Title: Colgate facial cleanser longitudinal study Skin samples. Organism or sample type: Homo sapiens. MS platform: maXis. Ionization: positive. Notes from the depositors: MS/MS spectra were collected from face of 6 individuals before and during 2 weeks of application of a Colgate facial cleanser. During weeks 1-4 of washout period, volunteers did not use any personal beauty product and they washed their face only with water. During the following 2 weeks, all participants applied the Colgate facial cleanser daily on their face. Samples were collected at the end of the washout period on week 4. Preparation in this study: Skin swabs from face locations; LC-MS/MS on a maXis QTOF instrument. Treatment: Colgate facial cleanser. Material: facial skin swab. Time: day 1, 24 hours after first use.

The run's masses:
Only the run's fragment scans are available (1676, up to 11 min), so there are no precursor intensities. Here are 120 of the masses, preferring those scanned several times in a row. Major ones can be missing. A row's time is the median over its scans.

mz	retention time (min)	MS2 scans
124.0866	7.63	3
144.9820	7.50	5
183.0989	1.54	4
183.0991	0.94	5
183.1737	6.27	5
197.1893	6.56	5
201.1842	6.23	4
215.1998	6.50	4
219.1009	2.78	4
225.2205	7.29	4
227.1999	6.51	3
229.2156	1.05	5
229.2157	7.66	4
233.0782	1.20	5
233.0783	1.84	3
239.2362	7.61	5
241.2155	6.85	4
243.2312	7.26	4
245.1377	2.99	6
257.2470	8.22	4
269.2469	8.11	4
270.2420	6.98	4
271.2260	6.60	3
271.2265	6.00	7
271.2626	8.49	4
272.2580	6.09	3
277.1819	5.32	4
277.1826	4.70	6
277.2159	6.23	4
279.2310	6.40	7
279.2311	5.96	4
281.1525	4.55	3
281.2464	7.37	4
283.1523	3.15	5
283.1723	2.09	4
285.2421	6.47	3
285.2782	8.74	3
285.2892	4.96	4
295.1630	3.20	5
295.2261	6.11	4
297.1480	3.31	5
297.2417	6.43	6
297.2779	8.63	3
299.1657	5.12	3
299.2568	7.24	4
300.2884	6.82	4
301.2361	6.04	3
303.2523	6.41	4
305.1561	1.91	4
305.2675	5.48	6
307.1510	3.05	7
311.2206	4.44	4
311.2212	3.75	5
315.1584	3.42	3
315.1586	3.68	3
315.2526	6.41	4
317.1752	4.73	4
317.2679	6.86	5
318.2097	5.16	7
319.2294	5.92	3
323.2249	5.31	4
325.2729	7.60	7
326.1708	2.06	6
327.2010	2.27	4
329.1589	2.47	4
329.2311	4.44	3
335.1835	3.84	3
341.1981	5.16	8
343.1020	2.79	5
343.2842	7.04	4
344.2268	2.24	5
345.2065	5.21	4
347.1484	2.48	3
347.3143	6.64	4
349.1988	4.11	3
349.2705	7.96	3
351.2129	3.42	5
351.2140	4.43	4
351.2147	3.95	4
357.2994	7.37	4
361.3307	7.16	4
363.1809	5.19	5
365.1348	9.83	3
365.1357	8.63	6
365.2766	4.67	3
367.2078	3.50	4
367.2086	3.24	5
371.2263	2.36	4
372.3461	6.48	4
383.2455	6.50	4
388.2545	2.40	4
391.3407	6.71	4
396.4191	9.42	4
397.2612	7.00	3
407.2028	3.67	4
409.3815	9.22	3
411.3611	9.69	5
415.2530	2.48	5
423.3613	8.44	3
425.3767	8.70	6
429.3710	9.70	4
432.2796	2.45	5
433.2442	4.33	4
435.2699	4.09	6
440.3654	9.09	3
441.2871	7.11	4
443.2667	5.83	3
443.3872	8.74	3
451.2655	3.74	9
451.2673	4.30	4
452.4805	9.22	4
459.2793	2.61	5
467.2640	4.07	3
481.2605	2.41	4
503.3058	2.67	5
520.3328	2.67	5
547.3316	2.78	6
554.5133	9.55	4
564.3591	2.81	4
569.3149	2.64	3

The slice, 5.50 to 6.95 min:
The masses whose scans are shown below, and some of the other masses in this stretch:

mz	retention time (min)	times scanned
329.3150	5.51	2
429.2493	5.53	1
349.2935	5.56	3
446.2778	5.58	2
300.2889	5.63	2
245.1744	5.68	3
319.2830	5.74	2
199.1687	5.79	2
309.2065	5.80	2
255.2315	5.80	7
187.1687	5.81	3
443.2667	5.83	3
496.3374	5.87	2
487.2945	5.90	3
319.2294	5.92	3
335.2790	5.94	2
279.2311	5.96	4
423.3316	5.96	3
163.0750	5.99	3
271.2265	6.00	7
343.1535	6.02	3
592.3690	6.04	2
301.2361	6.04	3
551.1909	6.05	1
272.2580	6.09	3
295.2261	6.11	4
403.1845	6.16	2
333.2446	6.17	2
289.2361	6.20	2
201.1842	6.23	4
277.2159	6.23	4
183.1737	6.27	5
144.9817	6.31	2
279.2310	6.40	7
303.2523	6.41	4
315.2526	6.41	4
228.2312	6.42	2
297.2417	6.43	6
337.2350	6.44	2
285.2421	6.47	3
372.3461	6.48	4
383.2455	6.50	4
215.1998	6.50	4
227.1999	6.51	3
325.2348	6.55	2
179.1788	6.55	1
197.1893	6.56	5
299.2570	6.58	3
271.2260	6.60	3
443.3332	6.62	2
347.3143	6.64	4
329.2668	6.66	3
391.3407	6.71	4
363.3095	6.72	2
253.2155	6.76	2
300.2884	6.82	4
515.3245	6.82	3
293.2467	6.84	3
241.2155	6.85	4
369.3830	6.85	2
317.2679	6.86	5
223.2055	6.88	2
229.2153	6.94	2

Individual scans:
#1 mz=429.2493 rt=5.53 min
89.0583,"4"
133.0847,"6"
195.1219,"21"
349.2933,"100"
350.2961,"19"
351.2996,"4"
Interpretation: Tentatively CCCCCCCCCCCOCCOCCOCCOCCOS(=O)(=O)O or a related isomer (C19H40O8S, [M+H]+).

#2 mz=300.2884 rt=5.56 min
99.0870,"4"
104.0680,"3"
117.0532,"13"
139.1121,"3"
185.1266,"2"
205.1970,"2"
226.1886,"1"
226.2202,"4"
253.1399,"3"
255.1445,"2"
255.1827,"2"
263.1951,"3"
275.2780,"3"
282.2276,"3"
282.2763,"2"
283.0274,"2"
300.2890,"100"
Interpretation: Best ion formula, uncertain: C18H38NO2+.

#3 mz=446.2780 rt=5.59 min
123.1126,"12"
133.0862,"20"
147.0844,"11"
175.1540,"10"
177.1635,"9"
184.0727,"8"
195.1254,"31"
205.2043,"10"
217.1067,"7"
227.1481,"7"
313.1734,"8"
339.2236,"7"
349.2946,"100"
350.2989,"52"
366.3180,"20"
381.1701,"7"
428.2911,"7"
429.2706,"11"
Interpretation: Comes out with scan 1, and together they fit one molecule, C19H40O8S, as [M+H]+ there and [M+NH4]+ here. The ion is then C19H44NO8S+.

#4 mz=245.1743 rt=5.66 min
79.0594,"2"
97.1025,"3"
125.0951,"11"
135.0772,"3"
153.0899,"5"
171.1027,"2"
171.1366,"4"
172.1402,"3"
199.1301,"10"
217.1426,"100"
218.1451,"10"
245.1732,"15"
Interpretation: Ion C13H25O4+, likely [M+H]+ of C13H24O4; structure open. Class: Fatty Acyls. This scan alone may not settle the call.
Structure candidates for C13H24O4 [M+H]+, most likely first:
Diethyl azelate, CCOC(=O)CCCCCCCC(=O)OCC: 11%
diethyl 2-hexylpropanedioate, CCCCCCC(C(=O)OCC)C(=O)OCC: 5%
none of these: 84%

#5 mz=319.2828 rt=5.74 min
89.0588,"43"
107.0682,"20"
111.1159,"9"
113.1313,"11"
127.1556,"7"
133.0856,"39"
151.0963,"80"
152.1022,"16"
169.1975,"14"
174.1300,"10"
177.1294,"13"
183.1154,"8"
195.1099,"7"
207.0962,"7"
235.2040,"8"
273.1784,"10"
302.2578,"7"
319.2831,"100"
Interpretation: Ion C18H39O4+, likely [M+H]+ of C18H38O4; structure open. This scan alone may not settle the call.
Structure candidates for C18H38O4 [M+H]+, most likely first:
Triethylene Glycol Monododecyl Ether, CCCCCCCCCCCCOCCOCCOCCO: 14%
none of these: 86%

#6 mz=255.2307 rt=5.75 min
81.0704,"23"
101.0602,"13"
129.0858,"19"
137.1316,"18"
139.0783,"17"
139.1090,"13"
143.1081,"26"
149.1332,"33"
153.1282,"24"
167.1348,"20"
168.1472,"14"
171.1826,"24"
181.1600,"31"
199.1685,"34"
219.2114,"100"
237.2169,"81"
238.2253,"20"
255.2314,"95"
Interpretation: Ion C16H31O2+, likely [M+H]+ of C16H30O2; structure open.

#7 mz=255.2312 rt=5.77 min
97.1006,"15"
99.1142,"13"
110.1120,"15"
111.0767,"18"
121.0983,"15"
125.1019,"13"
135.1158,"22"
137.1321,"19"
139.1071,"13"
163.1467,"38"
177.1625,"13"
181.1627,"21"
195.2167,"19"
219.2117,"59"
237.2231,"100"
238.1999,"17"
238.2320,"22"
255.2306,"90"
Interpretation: Assigned ions: 219.2117 C16H27+, 137.1321 C10H17+, 135.1158 C10H15+. The ion is C16H31O2+.

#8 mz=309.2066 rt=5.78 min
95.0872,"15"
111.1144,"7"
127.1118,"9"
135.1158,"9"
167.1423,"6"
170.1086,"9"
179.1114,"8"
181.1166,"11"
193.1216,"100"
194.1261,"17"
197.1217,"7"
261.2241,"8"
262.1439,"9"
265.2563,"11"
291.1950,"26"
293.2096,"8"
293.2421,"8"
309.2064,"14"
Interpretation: Probably FA 18:4;O2, C18H28O4, as [M+H]+.

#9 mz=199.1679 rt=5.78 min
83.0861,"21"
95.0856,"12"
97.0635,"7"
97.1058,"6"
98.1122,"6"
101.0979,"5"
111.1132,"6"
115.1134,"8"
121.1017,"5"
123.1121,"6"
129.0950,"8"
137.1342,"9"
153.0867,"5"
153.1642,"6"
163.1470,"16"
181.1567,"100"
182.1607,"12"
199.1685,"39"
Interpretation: The ion is C12H23O2+.

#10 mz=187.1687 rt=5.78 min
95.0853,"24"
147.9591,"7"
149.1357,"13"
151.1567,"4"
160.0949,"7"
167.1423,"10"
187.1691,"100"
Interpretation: Ion C11H23O2+, likely [M+H]+ of C11H22O2; structure open.

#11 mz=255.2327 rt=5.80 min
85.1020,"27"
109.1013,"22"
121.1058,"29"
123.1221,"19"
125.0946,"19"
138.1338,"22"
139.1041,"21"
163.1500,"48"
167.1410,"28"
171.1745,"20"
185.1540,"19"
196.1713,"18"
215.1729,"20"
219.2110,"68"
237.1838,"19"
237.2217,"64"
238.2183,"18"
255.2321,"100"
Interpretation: Best ion formula, uncertain: C16H31O2+.

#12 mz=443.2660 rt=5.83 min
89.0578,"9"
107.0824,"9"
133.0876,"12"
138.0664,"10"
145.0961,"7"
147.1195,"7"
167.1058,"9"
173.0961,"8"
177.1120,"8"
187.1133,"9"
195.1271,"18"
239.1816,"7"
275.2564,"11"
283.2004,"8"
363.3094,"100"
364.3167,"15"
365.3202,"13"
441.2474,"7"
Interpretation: Fragment formulas: 363.3094 C20H43O5+, 275.2564 C16H35O3+, 167.1058 C10H15O2+. Best ion formula, uncertain: C20H43O8S+. Class: Organic sulfuric acids and derivatives.
Structure candidates for C20H42O8S [M+H]+, most likely first:
CCCCCCCCCCCCOCCOCCOCCOCCOS(=O)(=O)O: 44%
none of these: 56%

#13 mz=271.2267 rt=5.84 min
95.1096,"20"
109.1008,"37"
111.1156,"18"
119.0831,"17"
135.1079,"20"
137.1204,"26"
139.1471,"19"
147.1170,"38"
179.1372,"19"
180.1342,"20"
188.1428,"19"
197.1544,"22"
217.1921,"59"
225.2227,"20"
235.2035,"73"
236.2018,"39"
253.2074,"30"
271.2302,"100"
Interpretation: Neutral losses: CH2O2 to 225.2227. Small ions: 139.1471 C10H19+, 111.1156 C8H15+, 109.1008 C8H13+.

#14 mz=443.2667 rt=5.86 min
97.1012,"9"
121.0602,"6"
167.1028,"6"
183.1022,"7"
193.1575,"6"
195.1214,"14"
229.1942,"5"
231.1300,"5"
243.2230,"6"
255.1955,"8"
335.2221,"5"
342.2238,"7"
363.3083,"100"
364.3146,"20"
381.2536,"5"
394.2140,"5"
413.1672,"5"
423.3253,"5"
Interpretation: [M+H]+ of C20H42O8S; probably CCCCCCCCCCCCOCCOCCOCCOCCOS(=O)(=O)O or a near isomer. Class: Organic sulfuric acids and derivatives. This scan alone may not settle the call.

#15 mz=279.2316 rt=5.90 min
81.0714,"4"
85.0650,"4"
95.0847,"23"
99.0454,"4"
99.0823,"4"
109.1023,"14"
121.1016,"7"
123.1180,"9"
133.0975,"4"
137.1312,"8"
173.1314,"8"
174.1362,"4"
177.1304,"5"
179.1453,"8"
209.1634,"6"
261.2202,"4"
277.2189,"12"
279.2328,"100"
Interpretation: The ion is C18H31O2+. This scan alone may not settle the call.

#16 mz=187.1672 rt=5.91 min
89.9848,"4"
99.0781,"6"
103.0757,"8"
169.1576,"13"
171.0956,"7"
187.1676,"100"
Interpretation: Ion C11H23O2+, likely [M+H]+ of C11H22O2; structure open. This scan alone may not settle the call.
Structure candidates for C11H22O2 [M+H]+, most likely first:
Undecanoic acid, CCCCCCCCCCC(=O)O: 39%
Nonyl acetate, CCCCCCCCCOC(C)=O: 12%
4-Heptenal diethyl acetal, CCC=CCCC(OCC)OCC: 8%
2-hydroxy-6-methyldecan-3-one, CCCCC(C)CCC(=O)C(C)O: 4%
none of these: 37%

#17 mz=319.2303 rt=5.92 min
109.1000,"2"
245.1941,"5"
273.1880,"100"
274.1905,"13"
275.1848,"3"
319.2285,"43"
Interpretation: Formula candidates: C17H35O3S+, score 0.65. The first would be C17H34O3S as [M+H]+. Neutral losses: C2H6O to 273.1880.

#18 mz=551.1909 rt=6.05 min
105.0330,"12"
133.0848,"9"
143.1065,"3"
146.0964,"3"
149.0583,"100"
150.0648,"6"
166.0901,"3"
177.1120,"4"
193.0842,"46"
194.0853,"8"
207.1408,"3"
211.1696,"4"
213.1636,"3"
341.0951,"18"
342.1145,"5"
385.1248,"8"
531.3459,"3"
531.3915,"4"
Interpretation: Assigned product ions: 193.0842 C11H13O3+, 149.0583 C9H9O2+, 105.0330 C7H5O+. Ion C30H31O10+, likely [M+H]+ of C30H30O10; structure open. Class: Benzene and substituted derivatives.
Structure candidates for C30H30O10 [M+H]+, most likely first:
O=C(OCCOCCOC(=O)c1ccccc1C(=O)OCCOCCOC(=O)c1ccccc1)c1ccccc1 (in silico): 22%
none of these: 78%

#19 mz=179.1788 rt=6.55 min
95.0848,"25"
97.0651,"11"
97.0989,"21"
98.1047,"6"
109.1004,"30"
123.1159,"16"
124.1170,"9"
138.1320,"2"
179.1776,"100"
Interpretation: Fragment formulas: 123.1159 C9H15+, 109.1004 C8H13+, 95.0848 C7H11+. The ion is C13H23+.

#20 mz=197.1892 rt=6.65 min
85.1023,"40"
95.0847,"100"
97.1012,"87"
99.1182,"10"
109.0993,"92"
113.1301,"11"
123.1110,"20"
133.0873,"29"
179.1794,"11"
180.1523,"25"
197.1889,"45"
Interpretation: The ion is C13H25O+. This scan alone may not settle the call.
Structure candidates, most likely first:
Tridecanoic acid, CCCCCCCCCCCCC(=O)O as [M+H-H2O]+: 18%
dicyclohexylmethanol, OC(C1CCCCC1)C1CCCCC1 as [M+H]+: 3%
none of these: 79%

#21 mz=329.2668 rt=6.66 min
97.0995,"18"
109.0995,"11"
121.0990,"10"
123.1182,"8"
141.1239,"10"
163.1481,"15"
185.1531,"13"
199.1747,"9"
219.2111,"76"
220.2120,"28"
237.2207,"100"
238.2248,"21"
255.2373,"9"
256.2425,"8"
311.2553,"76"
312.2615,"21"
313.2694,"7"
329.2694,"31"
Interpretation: Tentatively the lipid MG 16:1 (C19H36O4, [M+H]+).

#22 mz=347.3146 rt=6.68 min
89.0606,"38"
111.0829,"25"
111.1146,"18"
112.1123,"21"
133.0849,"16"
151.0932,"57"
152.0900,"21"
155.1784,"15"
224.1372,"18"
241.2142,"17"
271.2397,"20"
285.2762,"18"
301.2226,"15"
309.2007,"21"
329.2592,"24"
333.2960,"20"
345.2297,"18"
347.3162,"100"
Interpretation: The ion is C20H43O4+. This scan alone may not settle the call. Some main peaks are unassigned, so the spectrum may be mixed.

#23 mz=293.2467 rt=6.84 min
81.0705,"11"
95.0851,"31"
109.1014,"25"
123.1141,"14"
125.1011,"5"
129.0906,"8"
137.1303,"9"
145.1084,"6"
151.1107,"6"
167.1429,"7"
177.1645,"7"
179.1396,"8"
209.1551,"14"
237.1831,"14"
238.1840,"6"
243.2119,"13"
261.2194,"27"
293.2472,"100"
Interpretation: The ion is C19H33O2+.

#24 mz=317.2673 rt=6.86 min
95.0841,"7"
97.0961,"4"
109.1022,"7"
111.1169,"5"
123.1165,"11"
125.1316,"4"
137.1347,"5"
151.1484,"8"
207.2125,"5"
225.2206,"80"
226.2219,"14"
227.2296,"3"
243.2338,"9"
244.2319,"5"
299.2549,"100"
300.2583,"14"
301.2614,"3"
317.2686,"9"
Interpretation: The ion is C18H37O4+. This scan alone may not settle the call.

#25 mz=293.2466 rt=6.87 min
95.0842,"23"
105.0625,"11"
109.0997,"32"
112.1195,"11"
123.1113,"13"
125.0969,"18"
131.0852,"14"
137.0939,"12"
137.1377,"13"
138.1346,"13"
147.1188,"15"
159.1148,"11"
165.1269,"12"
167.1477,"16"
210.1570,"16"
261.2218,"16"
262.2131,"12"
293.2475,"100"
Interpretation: The ion is C19H33O2+.

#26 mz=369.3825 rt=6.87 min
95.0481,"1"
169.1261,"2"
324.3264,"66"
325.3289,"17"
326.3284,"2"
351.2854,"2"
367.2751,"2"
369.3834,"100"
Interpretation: Tentatively Stearamidopropyl dimethylamine, CCCCCCCCCCCCCCCCCC(=O)NCCCN(C)C or a related isomer (C23H48N2O, [M+H]+). This scan alone may not settle the call.

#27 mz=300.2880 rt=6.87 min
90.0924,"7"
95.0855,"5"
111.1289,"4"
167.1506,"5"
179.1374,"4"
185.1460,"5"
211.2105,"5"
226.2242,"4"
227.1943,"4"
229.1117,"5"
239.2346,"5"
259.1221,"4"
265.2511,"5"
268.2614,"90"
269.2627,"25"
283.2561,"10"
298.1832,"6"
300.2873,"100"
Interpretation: The ion is C18H38NO2+. This scan alone may not settle the call.

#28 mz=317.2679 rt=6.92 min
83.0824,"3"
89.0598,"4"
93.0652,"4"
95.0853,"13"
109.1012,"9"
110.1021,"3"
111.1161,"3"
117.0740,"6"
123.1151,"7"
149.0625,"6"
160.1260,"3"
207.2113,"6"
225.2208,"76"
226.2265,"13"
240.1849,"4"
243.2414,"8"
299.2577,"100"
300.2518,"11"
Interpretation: Tentatively the lipid MG 15:0 (C18H36O4, [M+H]+).

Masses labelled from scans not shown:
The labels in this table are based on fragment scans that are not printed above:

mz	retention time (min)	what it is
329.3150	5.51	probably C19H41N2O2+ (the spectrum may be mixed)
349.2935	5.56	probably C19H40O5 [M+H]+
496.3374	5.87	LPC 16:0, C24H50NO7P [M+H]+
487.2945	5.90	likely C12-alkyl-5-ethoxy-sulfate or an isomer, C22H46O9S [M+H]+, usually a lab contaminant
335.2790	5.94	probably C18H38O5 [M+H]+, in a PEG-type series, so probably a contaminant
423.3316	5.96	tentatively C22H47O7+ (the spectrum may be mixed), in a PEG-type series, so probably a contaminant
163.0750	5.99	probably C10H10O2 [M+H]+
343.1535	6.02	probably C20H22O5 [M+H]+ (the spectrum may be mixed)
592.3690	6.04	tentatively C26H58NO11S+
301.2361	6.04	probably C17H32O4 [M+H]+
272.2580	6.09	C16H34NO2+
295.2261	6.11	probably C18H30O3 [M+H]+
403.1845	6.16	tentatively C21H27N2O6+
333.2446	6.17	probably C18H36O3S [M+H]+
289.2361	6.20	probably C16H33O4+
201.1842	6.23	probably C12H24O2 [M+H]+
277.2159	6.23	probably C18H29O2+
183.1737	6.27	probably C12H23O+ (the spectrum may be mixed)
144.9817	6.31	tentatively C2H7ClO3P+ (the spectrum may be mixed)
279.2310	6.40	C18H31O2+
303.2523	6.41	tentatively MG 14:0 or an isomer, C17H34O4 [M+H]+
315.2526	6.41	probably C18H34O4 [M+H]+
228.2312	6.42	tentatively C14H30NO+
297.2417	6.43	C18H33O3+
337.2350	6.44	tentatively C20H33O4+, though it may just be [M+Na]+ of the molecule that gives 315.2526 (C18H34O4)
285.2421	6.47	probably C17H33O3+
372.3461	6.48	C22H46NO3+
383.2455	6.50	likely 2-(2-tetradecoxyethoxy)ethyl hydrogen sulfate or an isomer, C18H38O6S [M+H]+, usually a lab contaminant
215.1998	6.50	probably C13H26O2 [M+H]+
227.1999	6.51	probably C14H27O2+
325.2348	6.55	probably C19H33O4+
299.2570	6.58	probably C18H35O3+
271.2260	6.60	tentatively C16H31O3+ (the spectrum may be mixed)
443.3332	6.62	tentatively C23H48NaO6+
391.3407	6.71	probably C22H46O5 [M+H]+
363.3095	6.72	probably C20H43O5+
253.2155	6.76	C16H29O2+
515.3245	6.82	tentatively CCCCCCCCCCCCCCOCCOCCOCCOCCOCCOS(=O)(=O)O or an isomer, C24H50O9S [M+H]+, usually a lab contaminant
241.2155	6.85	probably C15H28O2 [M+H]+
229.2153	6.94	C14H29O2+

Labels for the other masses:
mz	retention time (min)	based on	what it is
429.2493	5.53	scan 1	tentatively CCCCCCCCCCCOCCOCCOCCOCCOS(=O)(=O)O or an isomer, C19H40O8S [M+H]+, usually a lab contaminant
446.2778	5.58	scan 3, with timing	probably [M+NH4]+ of the molecule that gives 429.2493 (tentatively CCCCCCCCCCCOCCOCCOCCOCCOS(=O)(=O)O or an isomer), usually a lab contaminant
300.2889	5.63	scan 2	tentatively C18H38NO2+
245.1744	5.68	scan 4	probably C13H24O4 [M+H]+
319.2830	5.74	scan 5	probably C18H38O4 [M+H]+
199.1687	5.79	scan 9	probably C12H23O2+
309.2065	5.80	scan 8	likely FA 18:4;O2, C18H28O4 [M+H]+
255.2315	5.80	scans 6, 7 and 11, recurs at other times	probably C16H30O2 [M+H]+ (perhaps background, or a peak's tail)
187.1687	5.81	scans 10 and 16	probably C11H22O2 [M+H]+
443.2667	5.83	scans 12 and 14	likely CCCCCCCCCCCCOCCOCCOCCOCCOS(=O)(=O)O or an isomer, C20H42O8S [M+H]+, usually a lab contaminant
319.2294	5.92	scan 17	unknown
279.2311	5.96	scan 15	probably C18H31O2+
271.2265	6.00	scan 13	unknown
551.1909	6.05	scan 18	probably C30H30O10 [M+H]+
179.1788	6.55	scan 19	C13H23+
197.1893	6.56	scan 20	probably C13H25O+
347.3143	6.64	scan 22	probably C20H43O4+ (the spectrum may be mixed)
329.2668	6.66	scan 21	tentatively MG 16:1, C19H36O4 [M+H]+
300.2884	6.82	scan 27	probably C18H38NO2+
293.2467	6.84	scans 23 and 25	C19H33O2+
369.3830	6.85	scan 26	tentatively Stearamidopropyl dimethylamine or an isomer, C23H48N2O [M+H]+, usually a lab contaminant
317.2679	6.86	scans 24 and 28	tentatively MG 15:0, C18H36O4 [M+H]+
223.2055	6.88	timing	probably [M+H-H2O]+ of the molecule that gives 241.2155 (C15H28O2)

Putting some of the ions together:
- At 5.53 min, 2 masses probably come from one molecule, tentatively CCCCCCCCCCCOCCOCCOCCOCCOS(=O)(=O)O or an isomer (C19H40O8S), usually a lab contaminant: 429.2493 [M+H]+ and 446.2778 [M+NH4]+.
- At 6.85 min, 2 masses probably come from one molecule, C15H28O2: 241.2155 [M+H]+ and 223.2055 [M+H-H2O]+.